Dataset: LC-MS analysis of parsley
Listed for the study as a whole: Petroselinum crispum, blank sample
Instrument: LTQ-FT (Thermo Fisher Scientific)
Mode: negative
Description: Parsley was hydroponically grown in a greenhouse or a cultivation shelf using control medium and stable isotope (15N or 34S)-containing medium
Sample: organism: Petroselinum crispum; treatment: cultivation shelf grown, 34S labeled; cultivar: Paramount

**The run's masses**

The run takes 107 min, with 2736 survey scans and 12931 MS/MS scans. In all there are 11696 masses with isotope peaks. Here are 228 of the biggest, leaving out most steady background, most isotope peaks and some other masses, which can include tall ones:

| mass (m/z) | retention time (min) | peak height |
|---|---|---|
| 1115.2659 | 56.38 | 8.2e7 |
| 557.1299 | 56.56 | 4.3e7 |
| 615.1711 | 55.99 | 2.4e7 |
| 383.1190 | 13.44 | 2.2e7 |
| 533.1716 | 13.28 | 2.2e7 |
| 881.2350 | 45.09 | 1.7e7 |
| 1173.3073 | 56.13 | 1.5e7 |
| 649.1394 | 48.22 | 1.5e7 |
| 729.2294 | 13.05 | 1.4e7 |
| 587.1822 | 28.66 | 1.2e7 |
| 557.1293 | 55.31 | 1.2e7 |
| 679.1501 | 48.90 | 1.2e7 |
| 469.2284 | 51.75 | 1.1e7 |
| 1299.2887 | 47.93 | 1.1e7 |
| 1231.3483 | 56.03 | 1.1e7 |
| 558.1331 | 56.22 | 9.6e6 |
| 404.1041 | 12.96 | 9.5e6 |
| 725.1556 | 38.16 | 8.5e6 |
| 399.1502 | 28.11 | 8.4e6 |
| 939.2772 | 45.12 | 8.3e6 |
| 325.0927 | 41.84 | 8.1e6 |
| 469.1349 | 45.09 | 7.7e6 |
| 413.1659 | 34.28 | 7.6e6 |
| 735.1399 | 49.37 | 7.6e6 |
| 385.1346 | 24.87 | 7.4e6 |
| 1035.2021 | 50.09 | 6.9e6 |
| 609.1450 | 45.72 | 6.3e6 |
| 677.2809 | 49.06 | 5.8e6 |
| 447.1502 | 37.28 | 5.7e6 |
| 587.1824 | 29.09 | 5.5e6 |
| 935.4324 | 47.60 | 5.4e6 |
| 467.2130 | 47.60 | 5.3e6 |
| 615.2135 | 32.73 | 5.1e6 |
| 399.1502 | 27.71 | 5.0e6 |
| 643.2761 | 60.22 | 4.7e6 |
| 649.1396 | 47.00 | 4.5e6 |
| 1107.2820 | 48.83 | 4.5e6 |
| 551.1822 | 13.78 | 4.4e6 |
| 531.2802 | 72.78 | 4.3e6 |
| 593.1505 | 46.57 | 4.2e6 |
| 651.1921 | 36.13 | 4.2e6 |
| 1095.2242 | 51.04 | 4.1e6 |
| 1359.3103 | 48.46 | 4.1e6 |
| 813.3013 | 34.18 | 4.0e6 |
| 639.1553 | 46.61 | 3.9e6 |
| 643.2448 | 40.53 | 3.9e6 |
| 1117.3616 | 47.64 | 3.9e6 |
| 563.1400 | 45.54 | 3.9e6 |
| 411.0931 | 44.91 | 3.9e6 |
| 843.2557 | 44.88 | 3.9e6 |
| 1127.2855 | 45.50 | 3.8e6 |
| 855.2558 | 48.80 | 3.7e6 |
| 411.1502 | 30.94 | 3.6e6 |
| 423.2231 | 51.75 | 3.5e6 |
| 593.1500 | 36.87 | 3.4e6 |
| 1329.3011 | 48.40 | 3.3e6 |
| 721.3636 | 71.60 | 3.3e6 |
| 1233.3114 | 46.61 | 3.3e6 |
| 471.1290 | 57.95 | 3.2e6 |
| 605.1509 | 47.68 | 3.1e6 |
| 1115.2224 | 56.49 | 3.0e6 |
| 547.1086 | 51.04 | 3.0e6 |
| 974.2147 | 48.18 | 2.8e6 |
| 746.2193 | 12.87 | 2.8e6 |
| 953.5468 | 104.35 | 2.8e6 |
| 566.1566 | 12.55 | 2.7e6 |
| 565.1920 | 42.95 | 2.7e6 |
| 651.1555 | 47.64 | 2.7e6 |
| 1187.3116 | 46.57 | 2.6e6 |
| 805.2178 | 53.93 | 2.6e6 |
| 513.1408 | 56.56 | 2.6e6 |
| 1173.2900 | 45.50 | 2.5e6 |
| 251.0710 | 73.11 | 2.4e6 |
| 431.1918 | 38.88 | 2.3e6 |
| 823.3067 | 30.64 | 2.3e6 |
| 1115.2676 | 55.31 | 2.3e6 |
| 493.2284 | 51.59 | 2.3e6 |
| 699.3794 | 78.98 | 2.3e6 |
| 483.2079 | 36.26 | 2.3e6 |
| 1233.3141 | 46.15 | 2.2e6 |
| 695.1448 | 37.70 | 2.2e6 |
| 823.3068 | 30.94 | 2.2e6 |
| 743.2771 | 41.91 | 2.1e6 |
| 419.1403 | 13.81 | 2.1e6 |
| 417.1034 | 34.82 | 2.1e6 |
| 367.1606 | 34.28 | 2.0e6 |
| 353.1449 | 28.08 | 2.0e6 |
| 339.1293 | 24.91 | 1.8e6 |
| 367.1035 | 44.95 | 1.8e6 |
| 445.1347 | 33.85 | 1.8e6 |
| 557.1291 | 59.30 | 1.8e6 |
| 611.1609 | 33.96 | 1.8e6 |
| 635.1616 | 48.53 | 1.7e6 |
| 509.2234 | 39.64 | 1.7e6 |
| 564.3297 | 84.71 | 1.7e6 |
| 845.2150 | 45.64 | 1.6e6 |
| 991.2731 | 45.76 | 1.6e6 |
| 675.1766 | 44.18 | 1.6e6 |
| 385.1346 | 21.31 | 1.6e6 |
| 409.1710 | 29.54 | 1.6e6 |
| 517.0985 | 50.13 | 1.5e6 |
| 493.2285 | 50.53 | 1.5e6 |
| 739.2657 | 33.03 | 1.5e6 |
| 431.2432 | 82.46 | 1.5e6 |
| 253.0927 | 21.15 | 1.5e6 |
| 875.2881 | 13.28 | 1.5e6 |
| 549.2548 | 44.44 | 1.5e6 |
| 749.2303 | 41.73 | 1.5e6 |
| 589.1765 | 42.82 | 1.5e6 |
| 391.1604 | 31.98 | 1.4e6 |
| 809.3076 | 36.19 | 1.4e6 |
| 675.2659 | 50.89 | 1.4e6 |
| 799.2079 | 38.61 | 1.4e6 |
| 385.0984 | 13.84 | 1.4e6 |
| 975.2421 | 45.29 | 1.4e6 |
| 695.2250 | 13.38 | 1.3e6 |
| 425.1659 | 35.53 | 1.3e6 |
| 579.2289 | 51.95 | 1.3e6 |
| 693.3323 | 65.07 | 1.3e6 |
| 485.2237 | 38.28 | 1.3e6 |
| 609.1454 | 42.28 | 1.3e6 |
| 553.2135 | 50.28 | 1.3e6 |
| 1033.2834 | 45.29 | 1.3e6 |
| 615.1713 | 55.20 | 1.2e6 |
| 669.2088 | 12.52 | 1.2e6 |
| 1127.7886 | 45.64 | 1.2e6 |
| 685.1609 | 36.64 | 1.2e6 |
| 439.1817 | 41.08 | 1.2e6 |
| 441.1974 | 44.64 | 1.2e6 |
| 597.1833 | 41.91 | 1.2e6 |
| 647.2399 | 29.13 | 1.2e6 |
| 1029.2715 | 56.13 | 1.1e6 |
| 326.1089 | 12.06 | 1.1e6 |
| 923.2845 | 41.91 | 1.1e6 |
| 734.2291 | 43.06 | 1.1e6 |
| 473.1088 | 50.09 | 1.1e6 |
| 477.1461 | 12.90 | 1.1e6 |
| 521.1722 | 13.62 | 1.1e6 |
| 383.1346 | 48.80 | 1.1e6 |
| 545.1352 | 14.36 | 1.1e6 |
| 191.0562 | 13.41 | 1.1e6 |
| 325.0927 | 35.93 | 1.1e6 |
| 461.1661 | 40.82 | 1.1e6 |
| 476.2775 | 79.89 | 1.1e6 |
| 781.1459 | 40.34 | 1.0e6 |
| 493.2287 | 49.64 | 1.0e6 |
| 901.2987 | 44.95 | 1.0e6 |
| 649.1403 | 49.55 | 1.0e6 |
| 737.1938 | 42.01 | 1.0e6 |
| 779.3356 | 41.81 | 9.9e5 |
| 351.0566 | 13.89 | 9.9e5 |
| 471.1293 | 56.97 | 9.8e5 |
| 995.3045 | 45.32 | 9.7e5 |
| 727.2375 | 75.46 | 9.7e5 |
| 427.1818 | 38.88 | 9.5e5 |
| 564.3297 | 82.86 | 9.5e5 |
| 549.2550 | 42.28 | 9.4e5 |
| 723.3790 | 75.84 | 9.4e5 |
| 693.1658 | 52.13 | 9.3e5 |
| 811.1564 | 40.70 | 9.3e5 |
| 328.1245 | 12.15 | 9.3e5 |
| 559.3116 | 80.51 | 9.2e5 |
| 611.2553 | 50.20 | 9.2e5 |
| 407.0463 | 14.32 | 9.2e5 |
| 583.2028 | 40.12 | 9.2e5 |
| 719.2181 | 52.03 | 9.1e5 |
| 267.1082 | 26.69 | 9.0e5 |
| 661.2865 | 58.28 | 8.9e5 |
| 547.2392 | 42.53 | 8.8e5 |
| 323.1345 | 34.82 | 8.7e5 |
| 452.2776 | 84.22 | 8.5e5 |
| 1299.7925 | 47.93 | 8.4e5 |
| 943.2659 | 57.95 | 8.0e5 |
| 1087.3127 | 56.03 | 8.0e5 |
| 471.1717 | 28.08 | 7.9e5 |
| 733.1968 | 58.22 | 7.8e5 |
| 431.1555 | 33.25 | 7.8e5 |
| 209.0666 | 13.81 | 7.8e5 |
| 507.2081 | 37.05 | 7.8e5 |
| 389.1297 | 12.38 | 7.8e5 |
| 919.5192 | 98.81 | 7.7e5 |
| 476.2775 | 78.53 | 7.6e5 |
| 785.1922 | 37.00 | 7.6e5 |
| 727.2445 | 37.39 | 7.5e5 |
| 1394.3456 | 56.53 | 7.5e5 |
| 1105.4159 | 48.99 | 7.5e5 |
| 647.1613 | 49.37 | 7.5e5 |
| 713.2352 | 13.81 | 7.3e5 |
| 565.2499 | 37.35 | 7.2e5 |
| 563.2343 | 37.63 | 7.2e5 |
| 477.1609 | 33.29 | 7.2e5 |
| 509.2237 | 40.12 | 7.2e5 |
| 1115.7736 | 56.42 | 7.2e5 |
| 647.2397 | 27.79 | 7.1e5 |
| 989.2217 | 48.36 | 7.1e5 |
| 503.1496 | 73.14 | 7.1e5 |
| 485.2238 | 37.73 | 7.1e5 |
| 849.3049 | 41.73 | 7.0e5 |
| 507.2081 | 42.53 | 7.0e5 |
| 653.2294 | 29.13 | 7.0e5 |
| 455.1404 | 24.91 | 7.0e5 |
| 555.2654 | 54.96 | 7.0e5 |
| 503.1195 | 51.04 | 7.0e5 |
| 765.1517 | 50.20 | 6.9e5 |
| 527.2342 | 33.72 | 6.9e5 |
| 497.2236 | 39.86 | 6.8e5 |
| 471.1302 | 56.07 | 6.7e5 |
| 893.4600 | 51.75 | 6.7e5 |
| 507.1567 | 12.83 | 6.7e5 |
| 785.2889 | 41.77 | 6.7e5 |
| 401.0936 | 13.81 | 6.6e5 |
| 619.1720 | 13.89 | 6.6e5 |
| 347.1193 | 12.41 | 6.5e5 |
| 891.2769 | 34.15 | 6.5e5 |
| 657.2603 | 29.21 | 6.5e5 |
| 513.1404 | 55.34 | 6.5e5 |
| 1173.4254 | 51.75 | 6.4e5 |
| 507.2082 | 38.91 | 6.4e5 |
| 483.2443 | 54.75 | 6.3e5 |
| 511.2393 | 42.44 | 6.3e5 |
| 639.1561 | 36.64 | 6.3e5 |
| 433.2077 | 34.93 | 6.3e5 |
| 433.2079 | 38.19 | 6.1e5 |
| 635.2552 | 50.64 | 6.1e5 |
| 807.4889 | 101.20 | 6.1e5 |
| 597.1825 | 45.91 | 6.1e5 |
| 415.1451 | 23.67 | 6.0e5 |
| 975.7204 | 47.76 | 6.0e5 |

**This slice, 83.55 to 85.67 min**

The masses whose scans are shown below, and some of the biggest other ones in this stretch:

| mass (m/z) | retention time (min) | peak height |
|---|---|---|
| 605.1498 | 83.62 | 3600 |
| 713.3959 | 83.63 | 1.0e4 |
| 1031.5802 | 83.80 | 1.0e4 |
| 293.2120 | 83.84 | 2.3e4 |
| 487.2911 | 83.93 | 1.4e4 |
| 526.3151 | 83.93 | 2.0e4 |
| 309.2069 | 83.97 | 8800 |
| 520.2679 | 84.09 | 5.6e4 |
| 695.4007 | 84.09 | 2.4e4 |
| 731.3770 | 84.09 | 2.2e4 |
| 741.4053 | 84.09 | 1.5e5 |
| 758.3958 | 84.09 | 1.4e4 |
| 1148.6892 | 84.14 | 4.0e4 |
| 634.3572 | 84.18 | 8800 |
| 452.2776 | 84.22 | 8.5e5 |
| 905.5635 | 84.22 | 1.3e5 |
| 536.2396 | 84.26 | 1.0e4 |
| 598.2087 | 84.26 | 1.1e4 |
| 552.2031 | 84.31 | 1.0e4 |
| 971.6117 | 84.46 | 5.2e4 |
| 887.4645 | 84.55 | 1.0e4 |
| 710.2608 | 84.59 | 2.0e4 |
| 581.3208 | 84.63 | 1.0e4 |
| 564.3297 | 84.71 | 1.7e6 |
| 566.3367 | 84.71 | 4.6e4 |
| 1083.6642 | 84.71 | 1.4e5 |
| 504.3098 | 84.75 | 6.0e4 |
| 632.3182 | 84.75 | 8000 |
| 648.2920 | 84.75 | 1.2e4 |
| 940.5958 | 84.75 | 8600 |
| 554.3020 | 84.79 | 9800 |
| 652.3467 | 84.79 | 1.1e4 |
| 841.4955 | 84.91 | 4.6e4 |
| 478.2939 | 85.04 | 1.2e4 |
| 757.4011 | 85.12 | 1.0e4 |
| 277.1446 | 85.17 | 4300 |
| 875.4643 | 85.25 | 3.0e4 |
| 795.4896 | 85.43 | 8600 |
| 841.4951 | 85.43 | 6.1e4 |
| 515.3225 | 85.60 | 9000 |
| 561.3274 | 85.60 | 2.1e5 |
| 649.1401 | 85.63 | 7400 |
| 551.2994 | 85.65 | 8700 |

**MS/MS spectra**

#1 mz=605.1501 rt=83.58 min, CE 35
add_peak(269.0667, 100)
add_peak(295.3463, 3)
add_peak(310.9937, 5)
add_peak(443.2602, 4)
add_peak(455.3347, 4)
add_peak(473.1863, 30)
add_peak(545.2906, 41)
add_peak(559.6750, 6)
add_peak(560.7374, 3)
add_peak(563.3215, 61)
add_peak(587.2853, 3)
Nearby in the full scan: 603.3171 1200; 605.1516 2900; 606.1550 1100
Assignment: Best ion formula, uncertain: C28H29O15-.

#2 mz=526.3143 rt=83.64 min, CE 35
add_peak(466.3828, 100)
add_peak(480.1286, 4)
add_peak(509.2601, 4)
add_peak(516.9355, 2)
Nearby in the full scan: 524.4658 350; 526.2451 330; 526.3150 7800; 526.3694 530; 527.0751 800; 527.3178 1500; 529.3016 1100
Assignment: Best ion formula, uncertain: C24H49NO9P-. Much of the strong signal is not assigned to this ion.

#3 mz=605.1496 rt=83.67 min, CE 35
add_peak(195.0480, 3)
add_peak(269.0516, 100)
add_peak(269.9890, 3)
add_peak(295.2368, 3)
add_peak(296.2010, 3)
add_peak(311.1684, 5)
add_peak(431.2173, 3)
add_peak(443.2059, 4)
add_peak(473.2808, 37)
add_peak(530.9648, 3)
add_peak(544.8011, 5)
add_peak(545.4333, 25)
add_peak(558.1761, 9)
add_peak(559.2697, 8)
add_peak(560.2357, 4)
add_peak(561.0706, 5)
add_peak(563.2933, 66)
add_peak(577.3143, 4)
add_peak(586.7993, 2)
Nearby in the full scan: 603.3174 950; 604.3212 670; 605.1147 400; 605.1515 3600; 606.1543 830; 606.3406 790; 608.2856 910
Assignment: Best ion formula, uncertain: C28H29O15-. This scan alone may not settle the call. Much of the strong signal is not assigned to this ion.

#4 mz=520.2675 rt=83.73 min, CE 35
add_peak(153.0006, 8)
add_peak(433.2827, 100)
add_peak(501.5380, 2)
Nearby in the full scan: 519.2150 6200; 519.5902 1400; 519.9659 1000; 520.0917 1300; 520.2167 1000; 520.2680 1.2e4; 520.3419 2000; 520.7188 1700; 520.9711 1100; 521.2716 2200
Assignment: Best ion formula, uncertain: C24H43NO9P-. The spectrum may be mixed.

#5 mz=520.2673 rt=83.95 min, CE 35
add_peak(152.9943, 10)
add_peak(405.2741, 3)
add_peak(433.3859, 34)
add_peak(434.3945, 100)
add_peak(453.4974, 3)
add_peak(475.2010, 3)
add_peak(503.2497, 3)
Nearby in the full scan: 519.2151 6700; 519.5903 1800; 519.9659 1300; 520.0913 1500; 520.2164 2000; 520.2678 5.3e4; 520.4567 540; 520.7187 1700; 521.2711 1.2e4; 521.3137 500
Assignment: Best ion formula, uncertain: C24H43NO9P-. Much of the strong signal is not assigned to this ion.

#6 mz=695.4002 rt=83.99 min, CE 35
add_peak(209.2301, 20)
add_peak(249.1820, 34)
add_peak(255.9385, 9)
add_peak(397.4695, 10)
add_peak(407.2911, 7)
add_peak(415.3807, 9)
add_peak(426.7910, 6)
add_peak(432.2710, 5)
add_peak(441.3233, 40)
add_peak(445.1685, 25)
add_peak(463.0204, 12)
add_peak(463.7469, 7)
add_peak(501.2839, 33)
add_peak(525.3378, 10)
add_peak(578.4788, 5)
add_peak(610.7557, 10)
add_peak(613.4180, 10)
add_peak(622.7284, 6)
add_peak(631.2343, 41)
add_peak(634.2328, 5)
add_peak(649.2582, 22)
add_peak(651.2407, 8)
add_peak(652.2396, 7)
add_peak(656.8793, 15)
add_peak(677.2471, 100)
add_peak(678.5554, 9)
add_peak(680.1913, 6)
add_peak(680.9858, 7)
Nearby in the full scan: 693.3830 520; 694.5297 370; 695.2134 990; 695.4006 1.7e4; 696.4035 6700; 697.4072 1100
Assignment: Best ion formula, uncertain: C37H59O12-. Much of the strong signal is not assigned to this ion.

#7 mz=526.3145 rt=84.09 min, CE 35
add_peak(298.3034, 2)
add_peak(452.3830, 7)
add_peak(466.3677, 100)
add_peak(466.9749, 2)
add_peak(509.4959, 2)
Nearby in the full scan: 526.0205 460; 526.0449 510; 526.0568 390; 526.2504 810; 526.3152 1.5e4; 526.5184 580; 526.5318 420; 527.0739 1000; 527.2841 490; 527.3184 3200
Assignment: Best ion formula, uncertain: C24H49NO9P-. Much of the strong signal is not assigned to this ion.

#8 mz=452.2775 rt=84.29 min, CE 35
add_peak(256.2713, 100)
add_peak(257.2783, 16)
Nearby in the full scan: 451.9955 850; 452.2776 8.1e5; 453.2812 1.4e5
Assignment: Best ion formula, uncertain: C21H43NO7P-.

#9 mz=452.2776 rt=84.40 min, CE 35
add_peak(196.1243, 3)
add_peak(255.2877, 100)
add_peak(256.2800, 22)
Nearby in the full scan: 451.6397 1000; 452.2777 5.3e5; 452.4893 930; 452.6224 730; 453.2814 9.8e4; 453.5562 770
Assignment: Best ion formula, uncertain: C21H43NO7P-. Much of the strong signal is not assigned to this ion.

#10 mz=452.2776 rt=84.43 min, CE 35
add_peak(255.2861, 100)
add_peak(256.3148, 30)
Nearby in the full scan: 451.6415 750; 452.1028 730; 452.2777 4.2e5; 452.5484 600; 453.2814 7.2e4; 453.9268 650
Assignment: Best ion formula, uncertain: C21H43NO7P-. Much of the strong signal is not assigned to this ion.

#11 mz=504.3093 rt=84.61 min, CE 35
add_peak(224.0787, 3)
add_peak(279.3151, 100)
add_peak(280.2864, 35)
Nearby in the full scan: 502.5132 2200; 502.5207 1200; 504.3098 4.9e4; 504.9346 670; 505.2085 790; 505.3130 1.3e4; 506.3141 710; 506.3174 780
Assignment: Best ion formula, uncertain: C25H47NO7P-.

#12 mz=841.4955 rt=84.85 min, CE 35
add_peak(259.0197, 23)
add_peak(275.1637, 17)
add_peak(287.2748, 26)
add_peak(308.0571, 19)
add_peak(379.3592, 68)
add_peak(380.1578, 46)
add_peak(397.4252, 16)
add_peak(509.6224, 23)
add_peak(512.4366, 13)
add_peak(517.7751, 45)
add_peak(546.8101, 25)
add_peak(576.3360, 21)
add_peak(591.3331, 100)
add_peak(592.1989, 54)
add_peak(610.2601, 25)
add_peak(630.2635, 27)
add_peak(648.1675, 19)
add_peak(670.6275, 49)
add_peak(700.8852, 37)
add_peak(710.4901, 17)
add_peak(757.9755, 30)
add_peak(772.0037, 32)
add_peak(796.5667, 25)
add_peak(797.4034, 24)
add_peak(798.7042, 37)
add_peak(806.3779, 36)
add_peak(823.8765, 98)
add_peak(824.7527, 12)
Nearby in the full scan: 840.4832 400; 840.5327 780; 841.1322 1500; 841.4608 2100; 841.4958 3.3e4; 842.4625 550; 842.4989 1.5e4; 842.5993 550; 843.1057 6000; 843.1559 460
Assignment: Best ion formula, uncertain: C44H73O15-. Much of the strong signal is not assigned to this ion.

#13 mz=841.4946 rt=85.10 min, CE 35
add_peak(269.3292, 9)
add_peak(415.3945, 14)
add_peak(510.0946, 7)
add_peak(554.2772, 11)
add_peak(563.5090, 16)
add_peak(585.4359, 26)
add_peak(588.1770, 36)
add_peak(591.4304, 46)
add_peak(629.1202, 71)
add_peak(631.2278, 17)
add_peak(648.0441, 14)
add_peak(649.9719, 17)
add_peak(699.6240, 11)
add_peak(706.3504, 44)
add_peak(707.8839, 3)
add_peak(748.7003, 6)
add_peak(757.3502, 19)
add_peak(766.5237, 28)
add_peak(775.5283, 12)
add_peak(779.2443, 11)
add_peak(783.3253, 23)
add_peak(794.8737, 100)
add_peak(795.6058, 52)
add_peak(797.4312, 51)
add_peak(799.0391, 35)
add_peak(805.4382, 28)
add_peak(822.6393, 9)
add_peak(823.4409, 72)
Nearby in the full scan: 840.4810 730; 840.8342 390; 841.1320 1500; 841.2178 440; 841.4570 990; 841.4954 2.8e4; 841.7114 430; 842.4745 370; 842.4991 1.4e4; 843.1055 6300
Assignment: Best ion formula, uncertain: C44H73O15-. Much of the strong signal is not assigned to this ion.

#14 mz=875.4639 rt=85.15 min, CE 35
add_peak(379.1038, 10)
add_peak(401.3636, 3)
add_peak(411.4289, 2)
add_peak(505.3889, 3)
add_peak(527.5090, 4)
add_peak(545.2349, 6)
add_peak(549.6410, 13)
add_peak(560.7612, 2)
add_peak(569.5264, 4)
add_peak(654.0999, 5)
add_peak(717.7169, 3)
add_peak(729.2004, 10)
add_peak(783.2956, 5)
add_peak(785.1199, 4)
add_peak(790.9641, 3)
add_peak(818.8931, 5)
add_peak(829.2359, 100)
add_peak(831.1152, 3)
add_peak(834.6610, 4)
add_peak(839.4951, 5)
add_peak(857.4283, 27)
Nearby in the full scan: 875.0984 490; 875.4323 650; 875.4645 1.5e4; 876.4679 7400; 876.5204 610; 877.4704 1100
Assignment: Best ion formula, uncertain: C43H71O18-. Much of the strong signal is not assigned to this ion.

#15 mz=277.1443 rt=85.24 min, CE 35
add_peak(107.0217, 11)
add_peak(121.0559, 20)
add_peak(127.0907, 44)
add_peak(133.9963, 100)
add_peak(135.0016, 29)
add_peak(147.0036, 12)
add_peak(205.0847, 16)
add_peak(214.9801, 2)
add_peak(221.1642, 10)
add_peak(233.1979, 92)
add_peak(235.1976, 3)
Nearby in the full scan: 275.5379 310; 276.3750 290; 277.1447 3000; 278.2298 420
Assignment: Best ion formula, uncertain: C16H21O4-. Much of the strong signal is not assigned to this ion.

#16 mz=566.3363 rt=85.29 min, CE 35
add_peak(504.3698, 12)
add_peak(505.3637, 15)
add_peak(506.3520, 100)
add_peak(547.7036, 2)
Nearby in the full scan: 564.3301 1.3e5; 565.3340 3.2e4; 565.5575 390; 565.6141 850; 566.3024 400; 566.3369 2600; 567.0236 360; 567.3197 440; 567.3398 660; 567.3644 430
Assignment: Formula candidates: C27H52NO9S-, score 0.11.

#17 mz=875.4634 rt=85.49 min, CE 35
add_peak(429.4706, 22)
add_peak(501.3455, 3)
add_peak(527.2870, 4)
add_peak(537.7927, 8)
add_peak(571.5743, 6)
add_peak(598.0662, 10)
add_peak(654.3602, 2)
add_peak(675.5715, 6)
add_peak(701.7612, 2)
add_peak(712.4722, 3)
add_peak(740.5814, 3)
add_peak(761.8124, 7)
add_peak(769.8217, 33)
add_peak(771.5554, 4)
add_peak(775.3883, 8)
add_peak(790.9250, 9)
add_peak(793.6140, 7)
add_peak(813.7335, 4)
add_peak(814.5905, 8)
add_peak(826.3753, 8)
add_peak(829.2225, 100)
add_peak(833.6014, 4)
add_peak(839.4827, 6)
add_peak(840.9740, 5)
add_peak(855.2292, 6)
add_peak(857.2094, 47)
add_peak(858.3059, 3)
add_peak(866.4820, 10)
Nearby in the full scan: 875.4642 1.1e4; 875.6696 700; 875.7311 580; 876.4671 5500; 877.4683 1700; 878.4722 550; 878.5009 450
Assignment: Best ion formula, uncertain: C43H71O18-. Much of the strong signal is not assigned to this ion.

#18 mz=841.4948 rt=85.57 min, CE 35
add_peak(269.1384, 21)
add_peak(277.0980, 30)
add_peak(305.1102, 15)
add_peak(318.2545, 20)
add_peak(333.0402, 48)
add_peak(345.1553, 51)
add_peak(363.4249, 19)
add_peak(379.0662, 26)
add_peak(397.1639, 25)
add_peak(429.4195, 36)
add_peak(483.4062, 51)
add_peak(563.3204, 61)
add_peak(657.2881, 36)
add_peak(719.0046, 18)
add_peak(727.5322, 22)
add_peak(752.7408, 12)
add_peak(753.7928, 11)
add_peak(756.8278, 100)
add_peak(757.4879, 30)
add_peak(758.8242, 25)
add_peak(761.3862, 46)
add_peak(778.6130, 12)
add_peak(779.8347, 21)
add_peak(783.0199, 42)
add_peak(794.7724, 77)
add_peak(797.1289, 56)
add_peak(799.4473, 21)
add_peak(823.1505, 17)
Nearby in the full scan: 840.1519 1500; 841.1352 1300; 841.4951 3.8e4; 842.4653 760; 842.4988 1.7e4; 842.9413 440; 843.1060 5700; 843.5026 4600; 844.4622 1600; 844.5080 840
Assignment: Best ion formula, uncertain: C44H73O15-. Much of the strong signal is not assigned to this ion.

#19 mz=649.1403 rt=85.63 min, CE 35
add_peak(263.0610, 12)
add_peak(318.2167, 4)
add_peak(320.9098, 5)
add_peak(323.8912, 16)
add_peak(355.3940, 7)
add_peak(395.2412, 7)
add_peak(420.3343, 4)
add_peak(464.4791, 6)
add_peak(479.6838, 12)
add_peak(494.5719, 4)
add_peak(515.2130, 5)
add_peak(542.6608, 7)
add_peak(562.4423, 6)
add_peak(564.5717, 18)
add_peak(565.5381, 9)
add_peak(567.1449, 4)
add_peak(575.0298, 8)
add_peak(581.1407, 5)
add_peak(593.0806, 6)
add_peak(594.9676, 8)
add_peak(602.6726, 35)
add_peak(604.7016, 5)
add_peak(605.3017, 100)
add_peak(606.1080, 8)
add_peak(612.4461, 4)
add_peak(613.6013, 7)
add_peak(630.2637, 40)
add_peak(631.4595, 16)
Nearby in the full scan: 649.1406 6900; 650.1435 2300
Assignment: Best ion formula, uncertain: C29H29O17-. Much of the strong signal is not assigned to this ion.

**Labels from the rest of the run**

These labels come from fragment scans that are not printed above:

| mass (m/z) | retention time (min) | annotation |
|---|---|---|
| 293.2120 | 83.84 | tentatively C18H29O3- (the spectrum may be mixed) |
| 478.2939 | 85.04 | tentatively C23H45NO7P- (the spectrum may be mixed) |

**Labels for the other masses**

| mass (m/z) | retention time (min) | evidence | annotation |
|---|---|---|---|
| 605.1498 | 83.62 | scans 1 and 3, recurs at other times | tentatively C28H29O15- (perhaps background, or a peak's tail) |
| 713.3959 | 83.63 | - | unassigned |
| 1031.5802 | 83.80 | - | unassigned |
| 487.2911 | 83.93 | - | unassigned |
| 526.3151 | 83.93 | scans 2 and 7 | tentatively C24H49NO9P- (the spectrum may be mixed) |
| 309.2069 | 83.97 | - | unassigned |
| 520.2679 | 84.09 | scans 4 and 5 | tentatively C24H43NO9P- (the spectrum may be mixed) |
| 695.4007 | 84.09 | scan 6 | tentatively C37H59O12- (the spectrum may be mixed), which with 741.4053, 731.3770 and 758.3958 fits [M-H]- of C37H60O12 |
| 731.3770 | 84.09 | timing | probably [M+Cl]- of the molecule that gives 695.4007 (tentatively C37H60O12) |
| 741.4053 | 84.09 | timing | probably [M+HCOO]- of the molecule that gives 695.4007 (tentatively C37H60O12) |
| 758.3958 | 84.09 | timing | probably [M+NO3]- of the molecule that gives 695.4007 (tentatively C37H60O12) |
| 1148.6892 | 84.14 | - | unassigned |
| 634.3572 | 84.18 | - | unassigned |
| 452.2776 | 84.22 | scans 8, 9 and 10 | tentatively C21H43NO7P- |
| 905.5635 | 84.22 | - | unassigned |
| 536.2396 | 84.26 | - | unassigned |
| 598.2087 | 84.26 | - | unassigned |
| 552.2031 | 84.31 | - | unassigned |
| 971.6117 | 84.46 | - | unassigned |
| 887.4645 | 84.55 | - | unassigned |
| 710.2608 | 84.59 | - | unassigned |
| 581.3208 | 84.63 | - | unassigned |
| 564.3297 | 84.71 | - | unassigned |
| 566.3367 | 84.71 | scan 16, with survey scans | probably an isotope peak of 564.3297 |
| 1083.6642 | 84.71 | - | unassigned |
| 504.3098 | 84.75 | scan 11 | tentatively C25H47NO7P- |
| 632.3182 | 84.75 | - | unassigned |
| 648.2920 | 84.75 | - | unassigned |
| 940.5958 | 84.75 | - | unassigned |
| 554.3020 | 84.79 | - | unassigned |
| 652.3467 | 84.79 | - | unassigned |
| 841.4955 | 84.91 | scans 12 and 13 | tentatively C44H73O15- (the spectrum may be mixed) |
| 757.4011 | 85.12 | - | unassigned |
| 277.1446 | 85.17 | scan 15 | tentatively C16H21O4- (the spectrum may be mixed) |
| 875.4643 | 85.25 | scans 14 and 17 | tentatively C43H71O18- (the spectrum may be mixed) |
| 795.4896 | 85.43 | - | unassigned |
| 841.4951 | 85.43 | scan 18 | tentatively C44H73O15- (the spectrum may be mixed) |
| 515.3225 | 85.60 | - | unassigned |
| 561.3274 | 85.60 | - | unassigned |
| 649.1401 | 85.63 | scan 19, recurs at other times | tentatively C29H29O17- (the spectrum may be mixed) (perhaps background, or a peak's tail) |
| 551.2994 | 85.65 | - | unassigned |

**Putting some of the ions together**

- At 84.09 min, 4 masses probably come from one molecule, C37H60O12: 695.4007 [M-H]-, 741.4053 [M+HCOO]-, 731.3770 [M+Cl]- and 758.3958 [M+NO3]-.